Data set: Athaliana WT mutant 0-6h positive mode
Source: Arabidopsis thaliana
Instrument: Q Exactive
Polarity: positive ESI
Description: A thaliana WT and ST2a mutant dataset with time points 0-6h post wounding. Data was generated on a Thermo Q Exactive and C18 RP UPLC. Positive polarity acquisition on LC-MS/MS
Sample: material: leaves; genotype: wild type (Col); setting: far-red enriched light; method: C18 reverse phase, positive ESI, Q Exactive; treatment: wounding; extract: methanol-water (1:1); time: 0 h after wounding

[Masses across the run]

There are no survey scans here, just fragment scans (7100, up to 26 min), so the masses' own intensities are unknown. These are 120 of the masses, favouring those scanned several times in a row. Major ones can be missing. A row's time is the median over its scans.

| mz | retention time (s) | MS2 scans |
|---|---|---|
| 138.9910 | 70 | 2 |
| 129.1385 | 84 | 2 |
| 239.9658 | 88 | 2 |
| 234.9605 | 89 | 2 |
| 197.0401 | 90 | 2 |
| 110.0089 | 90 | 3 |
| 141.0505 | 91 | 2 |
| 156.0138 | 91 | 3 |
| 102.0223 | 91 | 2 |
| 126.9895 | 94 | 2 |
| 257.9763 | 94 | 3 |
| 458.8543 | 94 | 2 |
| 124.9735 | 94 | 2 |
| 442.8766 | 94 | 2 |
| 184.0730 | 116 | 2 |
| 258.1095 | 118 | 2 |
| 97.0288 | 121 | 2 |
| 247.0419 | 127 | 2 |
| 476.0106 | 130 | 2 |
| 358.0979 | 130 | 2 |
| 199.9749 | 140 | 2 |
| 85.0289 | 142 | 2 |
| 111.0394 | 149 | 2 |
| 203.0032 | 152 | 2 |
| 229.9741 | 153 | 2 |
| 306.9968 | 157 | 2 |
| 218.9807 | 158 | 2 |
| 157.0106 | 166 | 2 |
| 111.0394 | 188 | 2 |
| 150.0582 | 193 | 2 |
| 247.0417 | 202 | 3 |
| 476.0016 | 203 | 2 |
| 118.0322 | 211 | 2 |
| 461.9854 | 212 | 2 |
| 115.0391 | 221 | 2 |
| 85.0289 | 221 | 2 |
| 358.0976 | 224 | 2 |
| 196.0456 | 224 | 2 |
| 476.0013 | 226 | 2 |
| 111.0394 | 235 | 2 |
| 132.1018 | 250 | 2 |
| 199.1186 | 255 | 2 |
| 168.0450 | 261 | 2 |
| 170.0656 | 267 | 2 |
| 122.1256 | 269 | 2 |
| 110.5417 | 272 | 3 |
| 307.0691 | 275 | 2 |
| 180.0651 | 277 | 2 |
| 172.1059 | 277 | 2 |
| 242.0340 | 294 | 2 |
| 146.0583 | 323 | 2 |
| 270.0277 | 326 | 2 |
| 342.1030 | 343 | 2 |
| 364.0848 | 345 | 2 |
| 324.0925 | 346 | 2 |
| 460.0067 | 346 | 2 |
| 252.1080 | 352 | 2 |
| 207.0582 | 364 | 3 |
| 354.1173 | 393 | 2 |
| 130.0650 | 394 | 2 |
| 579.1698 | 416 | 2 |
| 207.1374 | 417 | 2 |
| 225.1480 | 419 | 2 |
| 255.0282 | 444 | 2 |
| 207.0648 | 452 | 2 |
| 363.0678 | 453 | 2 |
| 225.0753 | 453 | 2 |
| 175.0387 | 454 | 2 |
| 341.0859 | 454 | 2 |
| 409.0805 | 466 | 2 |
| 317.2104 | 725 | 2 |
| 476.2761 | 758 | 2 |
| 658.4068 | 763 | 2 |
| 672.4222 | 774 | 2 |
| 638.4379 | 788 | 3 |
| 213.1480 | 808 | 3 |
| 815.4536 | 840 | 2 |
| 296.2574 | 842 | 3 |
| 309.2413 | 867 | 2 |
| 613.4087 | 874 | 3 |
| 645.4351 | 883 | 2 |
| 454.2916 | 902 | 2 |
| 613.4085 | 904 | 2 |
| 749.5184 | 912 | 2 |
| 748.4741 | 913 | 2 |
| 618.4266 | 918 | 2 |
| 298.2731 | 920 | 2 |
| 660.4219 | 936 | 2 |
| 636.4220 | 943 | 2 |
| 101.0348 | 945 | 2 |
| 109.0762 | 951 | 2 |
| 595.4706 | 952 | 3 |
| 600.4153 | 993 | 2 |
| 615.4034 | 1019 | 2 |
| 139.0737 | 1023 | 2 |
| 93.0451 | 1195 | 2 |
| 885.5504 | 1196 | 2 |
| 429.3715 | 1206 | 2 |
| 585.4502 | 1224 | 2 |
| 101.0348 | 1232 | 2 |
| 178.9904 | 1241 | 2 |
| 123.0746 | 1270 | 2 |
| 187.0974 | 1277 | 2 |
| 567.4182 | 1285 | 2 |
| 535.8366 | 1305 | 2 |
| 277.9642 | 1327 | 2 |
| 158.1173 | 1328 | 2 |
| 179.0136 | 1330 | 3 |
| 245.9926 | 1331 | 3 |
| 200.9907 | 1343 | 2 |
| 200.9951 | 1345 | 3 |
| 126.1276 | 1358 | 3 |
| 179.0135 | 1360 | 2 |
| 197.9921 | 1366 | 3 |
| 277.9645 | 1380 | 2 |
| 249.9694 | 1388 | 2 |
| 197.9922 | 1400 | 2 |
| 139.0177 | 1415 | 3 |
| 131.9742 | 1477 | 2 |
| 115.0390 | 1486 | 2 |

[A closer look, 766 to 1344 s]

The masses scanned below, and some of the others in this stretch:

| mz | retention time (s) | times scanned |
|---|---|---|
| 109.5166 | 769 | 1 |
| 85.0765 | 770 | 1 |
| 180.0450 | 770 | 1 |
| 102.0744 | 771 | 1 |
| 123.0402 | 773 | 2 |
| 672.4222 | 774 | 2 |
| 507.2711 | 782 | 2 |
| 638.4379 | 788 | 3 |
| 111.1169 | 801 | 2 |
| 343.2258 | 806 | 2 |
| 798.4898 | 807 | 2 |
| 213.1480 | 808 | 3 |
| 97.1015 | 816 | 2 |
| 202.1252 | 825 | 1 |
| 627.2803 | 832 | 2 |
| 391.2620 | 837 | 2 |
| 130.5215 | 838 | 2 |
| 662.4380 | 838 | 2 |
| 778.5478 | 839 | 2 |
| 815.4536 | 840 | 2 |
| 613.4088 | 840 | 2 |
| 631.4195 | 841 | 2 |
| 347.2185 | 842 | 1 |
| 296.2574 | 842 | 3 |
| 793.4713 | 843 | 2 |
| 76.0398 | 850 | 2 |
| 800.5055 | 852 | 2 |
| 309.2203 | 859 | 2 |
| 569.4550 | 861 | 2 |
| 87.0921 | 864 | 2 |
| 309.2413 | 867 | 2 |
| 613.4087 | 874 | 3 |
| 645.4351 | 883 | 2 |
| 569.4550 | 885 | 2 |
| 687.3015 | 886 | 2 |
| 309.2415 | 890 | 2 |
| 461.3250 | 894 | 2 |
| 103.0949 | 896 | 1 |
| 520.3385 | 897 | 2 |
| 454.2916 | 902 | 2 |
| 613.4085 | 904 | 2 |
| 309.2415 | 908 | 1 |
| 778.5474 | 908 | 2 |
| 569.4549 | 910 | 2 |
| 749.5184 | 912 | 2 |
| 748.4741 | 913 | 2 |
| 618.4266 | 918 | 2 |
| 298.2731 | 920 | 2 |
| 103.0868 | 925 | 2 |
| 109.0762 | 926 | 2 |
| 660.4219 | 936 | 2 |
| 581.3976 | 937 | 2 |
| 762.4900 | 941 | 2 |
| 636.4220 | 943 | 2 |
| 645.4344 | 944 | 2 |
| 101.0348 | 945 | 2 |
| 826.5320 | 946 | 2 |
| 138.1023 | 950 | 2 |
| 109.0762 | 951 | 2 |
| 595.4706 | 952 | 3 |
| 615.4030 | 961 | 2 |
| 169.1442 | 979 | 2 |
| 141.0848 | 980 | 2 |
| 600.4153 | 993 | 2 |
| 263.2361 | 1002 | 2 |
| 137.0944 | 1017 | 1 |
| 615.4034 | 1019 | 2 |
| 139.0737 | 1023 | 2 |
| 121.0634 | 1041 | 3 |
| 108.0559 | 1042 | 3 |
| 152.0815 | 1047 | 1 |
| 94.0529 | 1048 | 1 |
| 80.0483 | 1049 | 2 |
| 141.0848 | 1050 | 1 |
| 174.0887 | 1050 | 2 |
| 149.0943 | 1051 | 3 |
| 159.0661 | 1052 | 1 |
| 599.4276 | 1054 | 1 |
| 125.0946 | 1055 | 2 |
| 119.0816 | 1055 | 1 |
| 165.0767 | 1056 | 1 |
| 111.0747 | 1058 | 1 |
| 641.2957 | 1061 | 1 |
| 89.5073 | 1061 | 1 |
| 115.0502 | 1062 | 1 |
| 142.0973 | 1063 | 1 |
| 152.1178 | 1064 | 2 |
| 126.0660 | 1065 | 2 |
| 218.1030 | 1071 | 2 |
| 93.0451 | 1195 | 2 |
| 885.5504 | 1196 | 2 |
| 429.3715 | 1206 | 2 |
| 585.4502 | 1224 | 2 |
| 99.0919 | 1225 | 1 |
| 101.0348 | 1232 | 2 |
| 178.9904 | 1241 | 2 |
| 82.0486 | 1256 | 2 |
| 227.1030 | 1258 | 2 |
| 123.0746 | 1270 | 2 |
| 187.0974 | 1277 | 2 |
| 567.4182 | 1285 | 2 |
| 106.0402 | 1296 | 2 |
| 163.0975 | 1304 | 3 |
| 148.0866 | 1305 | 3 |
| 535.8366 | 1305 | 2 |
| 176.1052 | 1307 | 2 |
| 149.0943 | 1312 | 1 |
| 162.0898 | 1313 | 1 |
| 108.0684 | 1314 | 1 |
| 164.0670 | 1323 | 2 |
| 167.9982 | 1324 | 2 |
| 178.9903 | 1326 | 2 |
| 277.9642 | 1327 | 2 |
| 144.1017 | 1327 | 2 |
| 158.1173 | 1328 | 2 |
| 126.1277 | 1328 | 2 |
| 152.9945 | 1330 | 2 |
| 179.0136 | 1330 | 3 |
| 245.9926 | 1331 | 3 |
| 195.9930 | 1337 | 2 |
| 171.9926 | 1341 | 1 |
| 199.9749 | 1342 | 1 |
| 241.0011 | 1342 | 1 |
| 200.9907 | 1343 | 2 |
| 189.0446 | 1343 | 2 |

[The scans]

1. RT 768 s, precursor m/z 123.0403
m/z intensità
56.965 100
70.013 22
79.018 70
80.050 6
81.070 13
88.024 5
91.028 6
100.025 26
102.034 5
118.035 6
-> Unassigned.

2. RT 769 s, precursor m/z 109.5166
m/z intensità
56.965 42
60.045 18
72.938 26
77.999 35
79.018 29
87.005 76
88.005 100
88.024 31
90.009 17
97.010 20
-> Not annotated.

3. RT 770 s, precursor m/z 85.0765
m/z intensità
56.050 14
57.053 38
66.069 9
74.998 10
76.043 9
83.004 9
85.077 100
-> C4H9N2+; most likely C4H8N2 as [M+H]+. No structure assigned.

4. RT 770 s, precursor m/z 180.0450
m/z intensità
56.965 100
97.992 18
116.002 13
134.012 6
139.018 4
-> Likely calcium adduct ion: CaC6H10N3O+. Estimated probability 0.90.

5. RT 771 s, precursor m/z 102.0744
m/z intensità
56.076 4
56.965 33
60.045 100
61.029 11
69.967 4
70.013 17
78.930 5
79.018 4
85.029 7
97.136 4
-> No confident match or formula.

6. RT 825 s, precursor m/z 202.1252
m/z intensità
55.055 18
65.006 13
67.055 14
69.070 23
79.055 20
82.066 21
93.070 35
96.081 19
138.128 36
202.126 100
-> Tentatively 9-methanesulfinylnonanenitrile, C[S+]([O-])CCCCCCCCC#N (C10H19NOS, [M+H]+). Estimated probability 0.65. Class: Sulfoxides.
Structure candidates for C10H19NOS [M+H]+, most likely first: 9-methanesulfinylnonanenitrile, C[S+]([O-])CCCCCCCCC#N: 65%; other: 35%
Peak formulas, by exact mass: 55.055 C4H7+; 65.006 CH5OS+; 67.055 C5H7+; 69.070 C5H9+; 79.055 C6H7+; 82.066 C5H8N+; 93.070 C7H9+; 96.081 C6H10N+; 138.128 C9H16N+ (CH4OS lost); 202.126 C10H20NOS+ (precursor)

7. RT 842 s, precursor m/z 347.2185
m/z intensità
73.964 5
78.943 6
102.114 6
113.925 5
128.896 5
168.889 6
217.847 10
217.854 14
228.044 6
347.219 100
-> Composition C19H32NaO4+; not identified further. This ion alone may not settle the call.

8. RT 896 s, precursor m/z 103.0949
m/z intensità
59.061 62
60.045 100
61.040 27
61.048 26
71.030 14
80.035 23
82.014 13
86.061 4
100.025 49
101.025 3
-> Not annotated.

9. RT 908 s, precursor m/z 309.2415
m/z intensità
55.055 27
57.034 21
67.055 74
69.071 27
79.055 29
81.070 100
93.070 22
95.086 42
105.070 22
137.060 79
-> A weak lead: MG 16:2, C19H34O4, [M+H-H2O]+. Estimated probability 0.56.
Peak formulas, by exact mass: 55.055 C4H7+; 57.034 C3H5O+; 67.055 C5H7+; 69.071 C5H9+; 79.055 C6H7+; 81.070 C6H9+; 93.070 C7H9+; 95.086 C7H11+; 105.070 C8H9+; 137.060 C8H9O2+

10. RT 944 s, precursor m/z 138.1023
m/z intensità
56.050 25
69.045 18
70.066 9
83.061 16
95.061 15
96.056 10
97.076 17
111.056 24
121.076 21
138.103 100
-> Composition C7H12N3+; not identified further. Estimated probability 0.99.
Peak formulas, by exact mass: 56.050 C3H6N+ (C4H6N2 lost); 69.045 C3H5N2+ (C4H7N lost); 70.066 C4H8N+ (C3H4N2 lost); 83.061 C4H7N2+ (C3H5N lost); 95.061 C5H7N2+ (C2H5N lost); 96.056 C4H6N3+ (C3H6 lost); 97.076 C5H9N2+ (C2H3N lost); 121.076 C7H9N2+ (NH3 lost); 138.103 C7H12N3+ (precursor)

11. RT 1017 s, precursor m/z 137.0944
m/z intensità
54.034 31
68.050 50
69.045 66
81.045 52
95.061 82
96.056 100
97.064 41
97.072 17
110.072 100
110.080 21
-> By mass alone: 110.072 C5H8N3+, 96.056 C4H6N3+, 95.061 C5H7N2+, 81.045 C4H5N2+, 69.045 C3H5N2+, 68.050 C4H6N+. Often a marker: 110.072 (histidine immonium); isomers are possible.

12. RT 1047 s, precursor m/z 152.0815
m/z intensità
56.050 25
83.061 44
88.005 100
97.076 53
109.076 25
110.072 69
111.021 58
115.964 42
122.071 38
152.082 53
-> Composition C7H10N3O+; not identified further. This ion alone may not settle the call. Estimated probability 0.95.
Peak formulas, by exact mass: 56.050 C3H6N+ (C4H4N2O lost); 83.061 C4H7N2+ (C3H3NO lost); 97.076 C5H9N2+ (C2HNO lost); 109.076 C6H9N2+ (HNCO lost); 110.072 C5H8N3+ (C2H2O lost); 122.071 C6H8N3+ (CH2O lost); 152.082 C7H10N3O+ (precursor)

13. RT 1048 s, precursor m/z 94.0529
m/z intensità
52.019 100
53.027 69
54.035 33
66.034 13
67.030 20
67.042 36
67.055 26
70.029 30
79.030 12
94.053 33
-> Neutral losses: HCN to 67.042. By mass alone: 79.030 C4H3N2+, 67.030 C3H3N2+, 66.034 C4H4N+, 54.035 C3H4N+, 52.019 C3H2N+.

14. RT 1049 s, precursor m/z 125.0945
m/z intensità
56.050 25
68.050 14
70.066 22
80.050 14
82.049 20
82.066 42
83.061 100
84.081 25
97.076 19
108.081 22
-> By mass alone: 97.076 C5H9N2+, 84.081 C5H10N+, 83.061 C4H7N2+, 82.066 C5H8N+, 80.050 C5H6N+, 70.066 C4H8N+, 68.050 C4H6N+, 56.050 C3H6N+. Often a marker: 84.081 (lysine or pipecolate immonium), 70.066 (proline immonium); isomers are possible.

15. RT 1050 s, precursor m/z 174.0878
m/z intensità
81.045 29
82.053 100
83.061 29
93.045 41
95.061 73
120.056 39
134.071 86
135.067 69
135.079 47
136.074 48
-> Neutral losses: 3 H2O to 120.056. By mass alone: 95.061 C5H7N2+, 83.061 C4H7N2+, 81.045 C4H5N2+.

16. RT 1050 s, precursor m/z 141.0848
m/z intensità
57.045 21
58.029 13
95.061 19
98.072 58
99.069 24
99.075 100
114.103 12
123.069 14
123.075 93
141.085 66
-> Neutral losses: H2O to 123.075, C2H2O to 99.075.

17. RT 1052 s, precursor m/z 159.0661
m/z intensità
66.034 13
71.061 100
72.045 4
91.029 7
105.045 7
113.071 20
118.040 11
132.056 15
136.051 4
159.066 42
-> C8H7N4+; most likely C8H6N4 as [M+H]+. No structure assigned.

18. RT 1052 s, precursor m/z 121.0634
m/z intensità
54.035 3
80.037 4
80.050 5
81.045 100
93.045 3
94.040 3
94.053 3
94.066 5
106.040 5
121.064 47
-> By mass alone: 106.040 C5H4N3+, 81.045 C4H5N2+.

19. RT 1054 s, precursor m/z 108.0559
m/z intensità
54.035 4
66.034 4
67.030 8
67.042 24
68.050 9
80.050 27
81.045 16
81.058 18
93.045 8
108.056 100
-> C5H6N3+; most likely C5H5N3 as [M+H]+. No structure assigned. Estimated probability 0.94.
Peak formulas, by exact mass: 54.035 C3H4N+ (C2H2N2 lost); 66.034 C4H4N+ (CH2N2 lost); 67.030 C3H3N2+ (C2H3N lost); 68.050 C4H6N+ (CN2 lost); 81.045 C4H5N2+ (HCN lost); 108.056 C5H6N3+ (precursor)

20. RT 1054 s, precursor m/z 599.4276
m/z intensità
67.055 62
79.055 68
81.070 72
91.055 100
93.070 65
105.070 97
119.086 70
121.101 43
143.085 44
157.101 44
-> By mass alone: 157.101 C12H13+, 143.085 C11H11+, 121.101 C9H13+, 119.086 C9H11+, 105.070 C8H9+, 93.070 C7H9+, 91.055 C7H7+, 81.070 C6H9+, 79.055 C6H7+, 67.055 C5H7+. Often a marker: 91.055 (benzyl or tropylium); isomers are possible.

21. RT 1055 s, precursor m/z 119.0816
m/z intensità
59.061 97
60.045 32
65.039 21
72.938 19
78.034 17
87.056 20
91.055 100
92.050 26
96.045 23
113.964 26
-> Tentative composition C4H11N2O2+. This spectrum alone may not be enough to confirm it.

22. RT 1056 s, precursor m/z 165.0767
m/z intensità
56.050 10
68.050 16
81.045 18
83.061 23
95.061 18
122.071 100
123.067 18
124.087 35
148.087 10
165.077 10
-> C7H9N4O+; most likely C7H8N4O as [M+H]+. No structure assigned. Estimated probability 0.88.
Peak formulas, by exact mass: 56.050 C3H6N+; 68.050 C4H6N+ (C3H3N3O lost); 81.045 C4H5N2+ (C3H4N2O lost); 83.061 C4H7N2+ (C3H2N2O lost); 95.061 C5H7N2+ (C2H2N2O lost); 122.071 C6H8N3+ (HNCO lost); 123.067 C5H7N4+ (C2H2O lost); 165.077 C7H9N4O+ (precursor)

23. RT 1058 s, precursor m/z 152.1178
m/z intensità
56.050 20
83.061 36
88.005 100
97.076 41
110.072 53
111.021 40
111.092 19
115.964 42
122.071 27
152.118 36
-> Tentative composition C8H14N3+. Estimated probability 0.52.
Peak formulas, by exact mass: 56.050 C3H6N+ (C5H8N2 lost); 83.061 C4H7N2+ (C4H7N lost); 97.076 C5H9N2+ (C3H5N lost); 110.072 C5H8N3+ (C3H6 lost); 111.092 C6H11N2+ (C2H3N lost); 122.071 C6H8N3+ (C2H6 lost); 152.118 C8H14N3+ (precursor)

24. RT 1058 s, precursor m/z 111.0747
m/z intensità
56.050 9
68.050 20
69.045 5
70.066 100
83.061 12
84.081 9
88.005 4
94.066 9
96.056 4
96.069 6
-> Unassigned.

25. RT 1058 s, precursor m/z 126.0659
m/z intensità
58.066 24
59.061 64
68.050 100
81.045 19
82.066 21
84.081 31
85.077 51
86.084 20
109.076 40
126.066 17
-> C5H8N3O+; most likely C5H7N3O as [M+H]+. No structure assigned. Estimated probability 0.79.
Peak formulas, by exact mass: 58.066 C3H8N+ (C2N2O lost); 59.061 C2H7N2+ (C3HNO lost); 68.050 C4H6N+ (CH2N2O lost); 81.045 C4H5N2+ (CH3NO lost); 126.066 C5H8N3O+ (precursor)

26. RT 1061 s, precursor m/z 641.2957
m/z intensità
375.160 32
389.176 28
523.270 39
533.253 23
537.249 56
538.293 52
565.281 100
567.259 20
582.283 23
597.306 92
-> Tentative composition C36H41N4O7+. This ion alone may not settle the call. Estimated probability 0.64.
Peak formulas, by exact mass: 375.160 C24H23O4+; 389.176 C25H25O4+; 537.249 C29H35N3O7+•

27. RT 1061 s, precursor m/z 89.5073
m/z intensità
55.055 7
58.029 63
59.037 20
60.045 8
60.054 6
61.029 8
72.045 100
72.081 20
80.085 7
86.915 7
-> No confident match or formula.

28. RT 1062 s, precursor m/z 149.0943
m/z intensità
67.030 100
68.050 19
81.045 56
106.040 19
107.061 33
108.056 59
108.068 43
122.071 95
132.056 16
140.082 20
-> By mass alone: 122.071 C6H8N3+, 108.056 C5H6N3+, 107.061 C6H7N2+, 106.040 C5H4N3+, 81.045 C4H5N2+.

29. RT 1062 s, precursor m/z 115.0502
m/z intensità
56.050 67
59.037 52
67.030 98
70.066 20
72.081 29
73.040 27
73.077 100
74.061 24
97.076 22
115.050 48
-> Tentative composition C4H7N2O2+. Estimated probability 0.56.
Peak formulas, by exact mass: 56.050 C3H6N+ (CHNO2 lost); 67.030 C3H3N2+ (CH4O2 lost); 73.040 C2H5N2O+ (C2H2O lost); 115.050 C4H7N2O2+ (precursor)

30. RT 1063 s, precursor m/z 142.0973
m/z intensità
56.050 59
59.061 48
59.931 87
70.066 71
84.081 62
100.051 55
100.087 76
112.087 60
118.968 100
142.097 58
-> Composition C6H12N3O+; not identified further. Estimated probability 0.93.
Peak formulas, by exact mass: 56.050 C3H6N+ (C3H6N2O lost); 59.061 C2H7N2+ (C4H5NO lost); 70.066 C4H8N+ (C2H4N2O lost); 84.081 C5H10N+ (CH2N2O lost); 100.051 C3H6N3O+ (C3H6 lost); 100.087 C4H10N3+ (C2H2O lost); 112.087 C5H10N3+ (CH2O lost); 142.097 C6H12N3O+ (precursor)

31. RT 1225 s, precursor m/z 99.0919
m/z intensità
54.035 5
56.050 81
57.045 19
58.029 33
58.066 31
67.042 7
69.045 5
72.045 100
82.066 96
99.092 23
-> Composition C5H11N2+; not identified further. Estimated probability 0.99.
Peak formulas, by exact mass: 54.035 C3H4N+ (C2H7N lost); 56.050 C3H6N+ (C2H5N lost); 57.045 C2H5N2+ (C3H6 lost); 58.066 C3H8N+ (C2H3N lost); 69.045 C3H5N2+ (C2H6 lost); 82.066 C5H8N+ (NH3 lost); 99.092 C5H11N2+ (precursor)

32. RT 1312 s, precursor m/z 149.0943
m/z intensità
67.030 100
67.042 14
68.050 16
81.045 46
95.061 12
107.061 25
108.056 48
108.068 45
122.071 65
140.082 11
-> By mass alone: 122.071 C6H8N3+, 108.056 C5H6N3+, 107.061 C6H7N2+, 95.061 C5H7N2+, 81.045 C4H5N2+.

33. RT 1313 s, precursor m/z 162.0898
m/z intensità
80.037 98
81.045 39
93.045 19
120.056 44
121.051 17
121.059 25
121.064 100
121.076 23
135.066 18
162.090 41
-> By mass alone: 121.076 C7H9N2+, 120.056 C6H6N3+, 93.045 C5H5N2+.

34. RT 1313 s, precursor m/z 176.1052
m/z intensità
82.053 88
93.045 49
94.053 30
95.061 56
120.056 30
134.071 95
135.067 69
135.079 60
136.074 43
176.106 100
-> By mass alone: 134.071 C7H8N3+, 120.056 C6H6N3+.

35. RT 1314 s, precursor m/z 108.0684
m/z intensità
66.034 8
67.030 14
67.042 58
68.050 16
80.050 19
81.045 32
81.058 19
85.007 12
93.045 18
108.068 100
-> Neutral losses: HCN to 81.058. By mass alone: 93.045 C5H5N2+, 81.045 C4H5N2+, 80.050 C5H6N+, 68.050 C4H6N+, 67.030 C3H3N2+, 66.034 C4H4N+.

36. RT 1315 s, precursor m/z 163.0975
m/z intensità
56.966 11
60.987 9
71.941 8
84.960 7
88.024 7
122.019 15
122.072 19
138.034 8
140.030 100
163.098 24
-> Composition C8H11N4+; not identified further. This scan alone may not settle the call. Much of the strong signal is not assigned to this ion.

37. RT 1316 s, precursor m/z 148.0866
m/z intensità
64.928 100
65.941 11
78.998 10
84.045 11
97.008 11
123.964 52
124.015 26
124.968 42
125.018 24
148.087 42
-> Composition C8H10N3+; not identified further. This scan alone may not settle the call. Much of the strong signal is not assigned to this ion.

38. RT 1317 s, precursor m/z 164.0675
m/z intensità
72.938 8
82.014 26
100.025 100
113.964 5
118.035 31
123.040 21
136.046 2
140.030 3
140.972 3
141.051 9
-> Likely magnesium adduct ion: MgC6H10N3O+. Estimated probability 0.56.

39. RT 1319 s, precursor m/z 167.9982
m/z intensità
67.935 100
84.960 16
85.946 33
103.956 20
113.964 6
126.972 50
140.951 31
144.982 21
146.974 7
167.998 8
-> Likely inorganic or metal-containing ion. Estimated probability 0.80.

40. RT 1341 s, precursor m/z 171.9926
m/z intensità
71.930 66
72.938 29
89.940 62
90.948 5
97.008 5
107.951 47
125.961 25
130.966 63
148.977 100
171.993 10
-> Likely inorganic or metal-containing ion. Estimated probability 0.80.

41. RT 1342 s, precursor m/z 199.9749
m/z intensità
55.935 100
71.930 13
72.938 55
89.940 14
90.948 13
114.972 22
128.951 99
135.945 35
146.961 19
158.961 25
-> Likely inorganic or metal-containing ion. Estimated probability 0.80.

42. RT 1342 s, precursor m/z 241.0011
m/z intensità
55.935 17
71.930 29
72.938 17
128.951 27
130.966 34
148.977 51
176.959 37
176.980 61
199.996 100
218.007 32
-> Likely inorganic or metal-containing ion. Estimated probability 0.80.

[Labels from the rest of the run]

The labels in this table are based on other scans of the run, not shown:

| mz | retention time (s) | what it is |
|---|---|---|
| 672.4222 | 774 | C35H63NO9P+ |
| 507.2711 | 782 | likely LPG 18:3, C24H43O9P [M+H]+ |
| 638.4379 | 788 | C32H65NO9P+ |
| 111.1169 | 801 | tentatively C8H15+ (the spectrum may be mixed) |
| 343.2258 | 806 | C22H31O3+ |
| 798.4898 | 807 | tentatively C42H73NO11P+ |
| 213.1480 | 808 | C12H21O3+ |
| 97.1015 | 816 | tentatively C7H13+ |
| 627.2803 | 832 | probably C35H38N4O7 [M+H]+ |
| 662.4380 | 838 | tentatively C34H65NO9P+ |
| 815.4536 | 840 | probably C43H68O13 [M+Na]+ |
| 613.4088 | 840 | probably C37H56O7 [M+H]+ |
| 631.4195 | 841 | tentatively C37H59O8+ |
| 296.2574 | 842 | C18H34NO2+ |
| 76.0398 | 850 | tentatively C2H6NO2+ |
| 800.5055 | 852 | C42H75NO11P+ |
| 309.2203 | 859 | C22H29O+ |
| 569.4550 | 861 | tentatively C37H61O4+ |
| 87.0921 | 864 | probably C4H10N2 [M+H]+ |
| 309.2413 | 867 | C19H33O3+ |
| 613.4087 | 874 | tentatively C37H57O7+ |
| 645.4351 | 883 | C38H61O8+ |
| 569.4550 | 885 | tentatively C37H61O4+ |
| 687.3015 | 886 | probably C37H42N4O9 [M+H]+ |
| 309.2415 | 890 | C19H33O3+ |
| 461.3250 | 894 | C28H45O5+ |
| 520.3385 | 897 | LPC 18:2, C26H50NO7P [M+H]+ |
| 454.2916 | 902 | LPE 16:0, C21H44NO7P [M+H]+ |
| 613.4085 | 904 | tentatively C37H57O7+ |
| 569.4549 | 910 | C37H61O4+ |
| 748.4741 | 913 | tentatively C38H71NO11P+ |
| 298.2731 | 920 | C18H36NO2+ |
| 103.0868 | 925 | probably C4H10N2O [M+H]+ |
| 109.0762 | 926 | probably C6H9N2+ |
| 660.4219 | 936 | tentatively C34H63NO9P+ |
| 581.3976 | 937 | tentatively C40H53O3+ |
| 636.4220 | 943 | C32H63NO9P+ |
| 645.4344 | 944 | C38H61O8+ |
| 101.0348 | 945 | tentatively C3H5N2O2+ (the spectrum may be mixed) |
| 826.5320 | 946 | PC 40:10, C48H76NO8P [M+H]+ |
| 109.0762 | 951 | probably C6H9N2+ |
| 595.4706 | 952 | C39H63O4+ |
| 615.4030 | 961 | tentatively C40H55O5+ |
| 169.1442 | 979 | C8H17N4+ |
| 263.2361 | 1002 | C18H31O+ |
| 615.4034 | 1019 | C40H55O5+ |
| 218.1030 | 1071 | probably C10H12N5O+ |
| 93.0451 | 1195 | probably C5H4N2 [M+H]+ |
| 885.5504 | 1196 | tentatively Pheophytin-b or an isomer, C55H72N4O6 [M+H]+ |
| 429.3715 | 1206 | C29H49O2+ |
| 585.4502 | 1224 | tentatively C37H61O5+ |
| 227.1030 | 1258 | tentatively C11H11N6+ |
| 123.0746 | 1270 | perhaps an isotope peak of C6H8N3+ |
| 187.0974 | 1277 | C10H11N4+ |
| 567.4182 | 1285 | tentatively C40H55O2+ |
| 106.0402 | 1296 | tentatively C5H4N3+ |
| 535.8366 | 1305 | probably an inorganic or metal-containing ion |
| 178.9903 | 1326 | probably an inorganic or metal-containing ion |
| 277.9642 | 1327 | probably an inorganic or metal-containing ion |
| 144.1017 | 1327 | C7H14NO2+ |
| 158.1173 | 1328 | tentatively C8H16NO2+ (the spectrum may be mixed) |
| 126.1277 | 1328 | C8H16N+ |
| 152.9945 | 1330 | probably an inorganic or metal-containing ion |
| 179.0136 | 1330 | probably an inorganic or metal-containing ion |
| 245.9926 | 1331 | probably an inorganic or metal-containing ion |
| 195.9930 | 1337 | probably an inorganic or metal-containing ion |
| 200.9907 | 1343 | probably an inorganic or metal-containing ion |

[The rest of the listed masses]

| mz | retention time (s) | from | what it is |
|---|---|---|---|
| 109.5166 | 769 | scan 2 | unknown |
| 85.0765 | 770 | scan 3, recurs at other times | probably C4H8N2 [M+H]+ (perhaps background, or a peak's tail) |
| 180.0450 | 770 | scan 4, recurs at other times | probably a calcium adduct ion (perhaps background, or a peak's tail) |
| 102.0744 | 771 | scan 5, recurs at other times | unknown (perhaps background, or a peak's tail) |
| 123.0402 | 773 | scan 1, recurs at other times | unknown (perhaps background, or a peak's tail) |
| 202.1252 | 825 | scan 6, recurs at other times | tentatively 9-methanesulfinylnonanenitrile, C10H19NOS [M+H]+ (perhaps background, or a peak's tail) |
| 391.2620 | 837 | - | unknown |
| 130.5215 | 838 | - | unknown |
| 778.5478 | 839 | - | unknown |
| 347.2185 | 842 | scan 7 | probably C19H32NaO4+ |
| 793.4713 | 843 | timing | probably [M+H]+ of the molecule that gives 815.4536 (C43H68O13) |
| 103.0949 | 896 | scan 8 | unknown |
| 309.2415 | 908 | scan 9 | tentatively MG 16:2, C19H34O4 [M+H-H2O]+ |
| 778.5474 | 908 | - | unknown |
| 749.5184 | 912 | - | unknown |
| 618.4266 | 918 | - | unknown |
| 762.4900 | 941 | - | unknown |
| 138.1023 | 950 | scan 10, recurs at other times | C7H12N3+ (perhaps background, or a peak's tail) |
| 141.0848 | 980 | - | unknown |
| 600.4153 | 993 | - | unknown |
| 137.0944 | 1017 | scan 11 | unknown |
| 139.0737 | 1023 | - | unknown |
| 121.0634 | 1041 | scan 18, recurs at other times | unknown (perhaps background, or a peak's tail) |
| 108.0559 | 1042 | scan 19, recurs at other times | probably C5H5N3 [M+H]+ (perhaps background, or a peak's tail) |
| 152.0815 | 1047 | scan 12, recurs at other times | probably C7H10N3O+ (perhaps background, or a peak's tail) |
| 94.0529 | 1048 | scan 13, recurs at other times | unknown (perhaps background, or a peak's tail) |
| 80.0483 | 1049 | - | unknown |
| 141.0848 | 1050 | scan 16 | unknown |
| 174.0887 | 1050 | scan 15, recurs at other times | unknown (perhaps background, or a peak's tail) |
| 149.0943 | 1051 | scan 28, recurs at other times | unknown (perhaps background, or a peak's tail) |
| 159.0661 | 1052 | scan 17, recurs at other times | probably C8H6N4 [M+H]+ (perhaps background, or a peak's tail) |
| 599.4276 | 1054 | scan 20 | unknown |
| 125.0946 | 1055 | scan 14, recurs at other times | unknown (perhaps background, or a peak's tail) |
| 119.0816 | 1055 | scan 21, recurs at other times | tentatively C4H11N2O2+ (perhaps background, or a peak's tail) |
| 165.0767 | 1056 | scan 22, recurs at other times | probably C7H8N4O [M+H]+ (perhaps background, or a peak's tail) |
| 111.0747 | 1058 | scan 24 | unknown |
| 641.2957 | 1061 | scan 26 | tentatively C36H41N4O7+ |
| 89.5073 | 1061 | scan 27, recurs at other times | unknown (perhaps background, or a peak's tail) |
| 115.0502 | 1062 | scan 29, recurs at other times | tentatively C4H7N2O2+ (perhaps background, or a peak's tail) |
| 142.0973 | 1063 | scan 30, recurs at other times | C6H12N3O+ (perhaps background, or a peak's tail) |
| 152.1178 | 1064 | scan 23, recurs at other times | tentatively C8H14N3+ (perhaps background, or a peak's tail) |
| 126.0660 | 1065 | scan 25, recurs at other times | probably C5H7N3O [M+H]+ (perhaps background, or a peak's tail) |
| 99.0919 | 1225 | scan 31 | C5H11N2+ |
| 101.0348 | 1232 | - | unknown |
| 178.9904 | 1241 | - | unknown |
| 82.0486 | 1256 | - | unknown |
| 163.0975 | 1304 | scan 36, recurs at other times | probably C8H11N4+ (the spectrum may be mixed) (perhaps background, or a peak's tail) |
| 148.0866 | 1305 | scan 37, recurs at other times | probably C8H10N3+ (the spectrum may be mixed) (perhaps background, or a peak's tail) |
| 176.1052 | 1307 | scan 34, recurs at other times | unknown (perhaps background, or a peak's tail) |
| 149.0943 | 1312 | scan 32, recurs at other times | unknown (perhaps background, or a peak's tail) |
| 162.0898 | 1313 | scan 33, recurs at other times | unknown (perhaps background, or a peak's tail) |
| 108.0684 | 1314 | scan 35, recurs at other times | unknown (perhaps background, or a peak's tail) |
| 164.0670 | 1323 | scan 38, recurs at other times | probably a magnesium adduct ion (perhaps background, or a peak's tail) |
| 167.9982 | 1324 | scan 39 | probably an inorganic or metal-containing ion |
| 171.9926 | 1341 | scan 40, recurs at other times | probably an inorganic or metal-containing ion (perhaps background, or a peak's tail) |
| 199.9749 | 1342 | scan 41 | probably an inorganic or metal-containing ion |
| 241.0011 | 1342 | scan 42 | probably an inorganic or metal-containing ion |
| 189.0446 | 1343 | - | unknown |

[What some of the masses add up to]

- At 840 s, 2 masses probably come from one molecule, C43H68O13: 815.4536 [M+Na]+ and 793.4713 [M+H]+.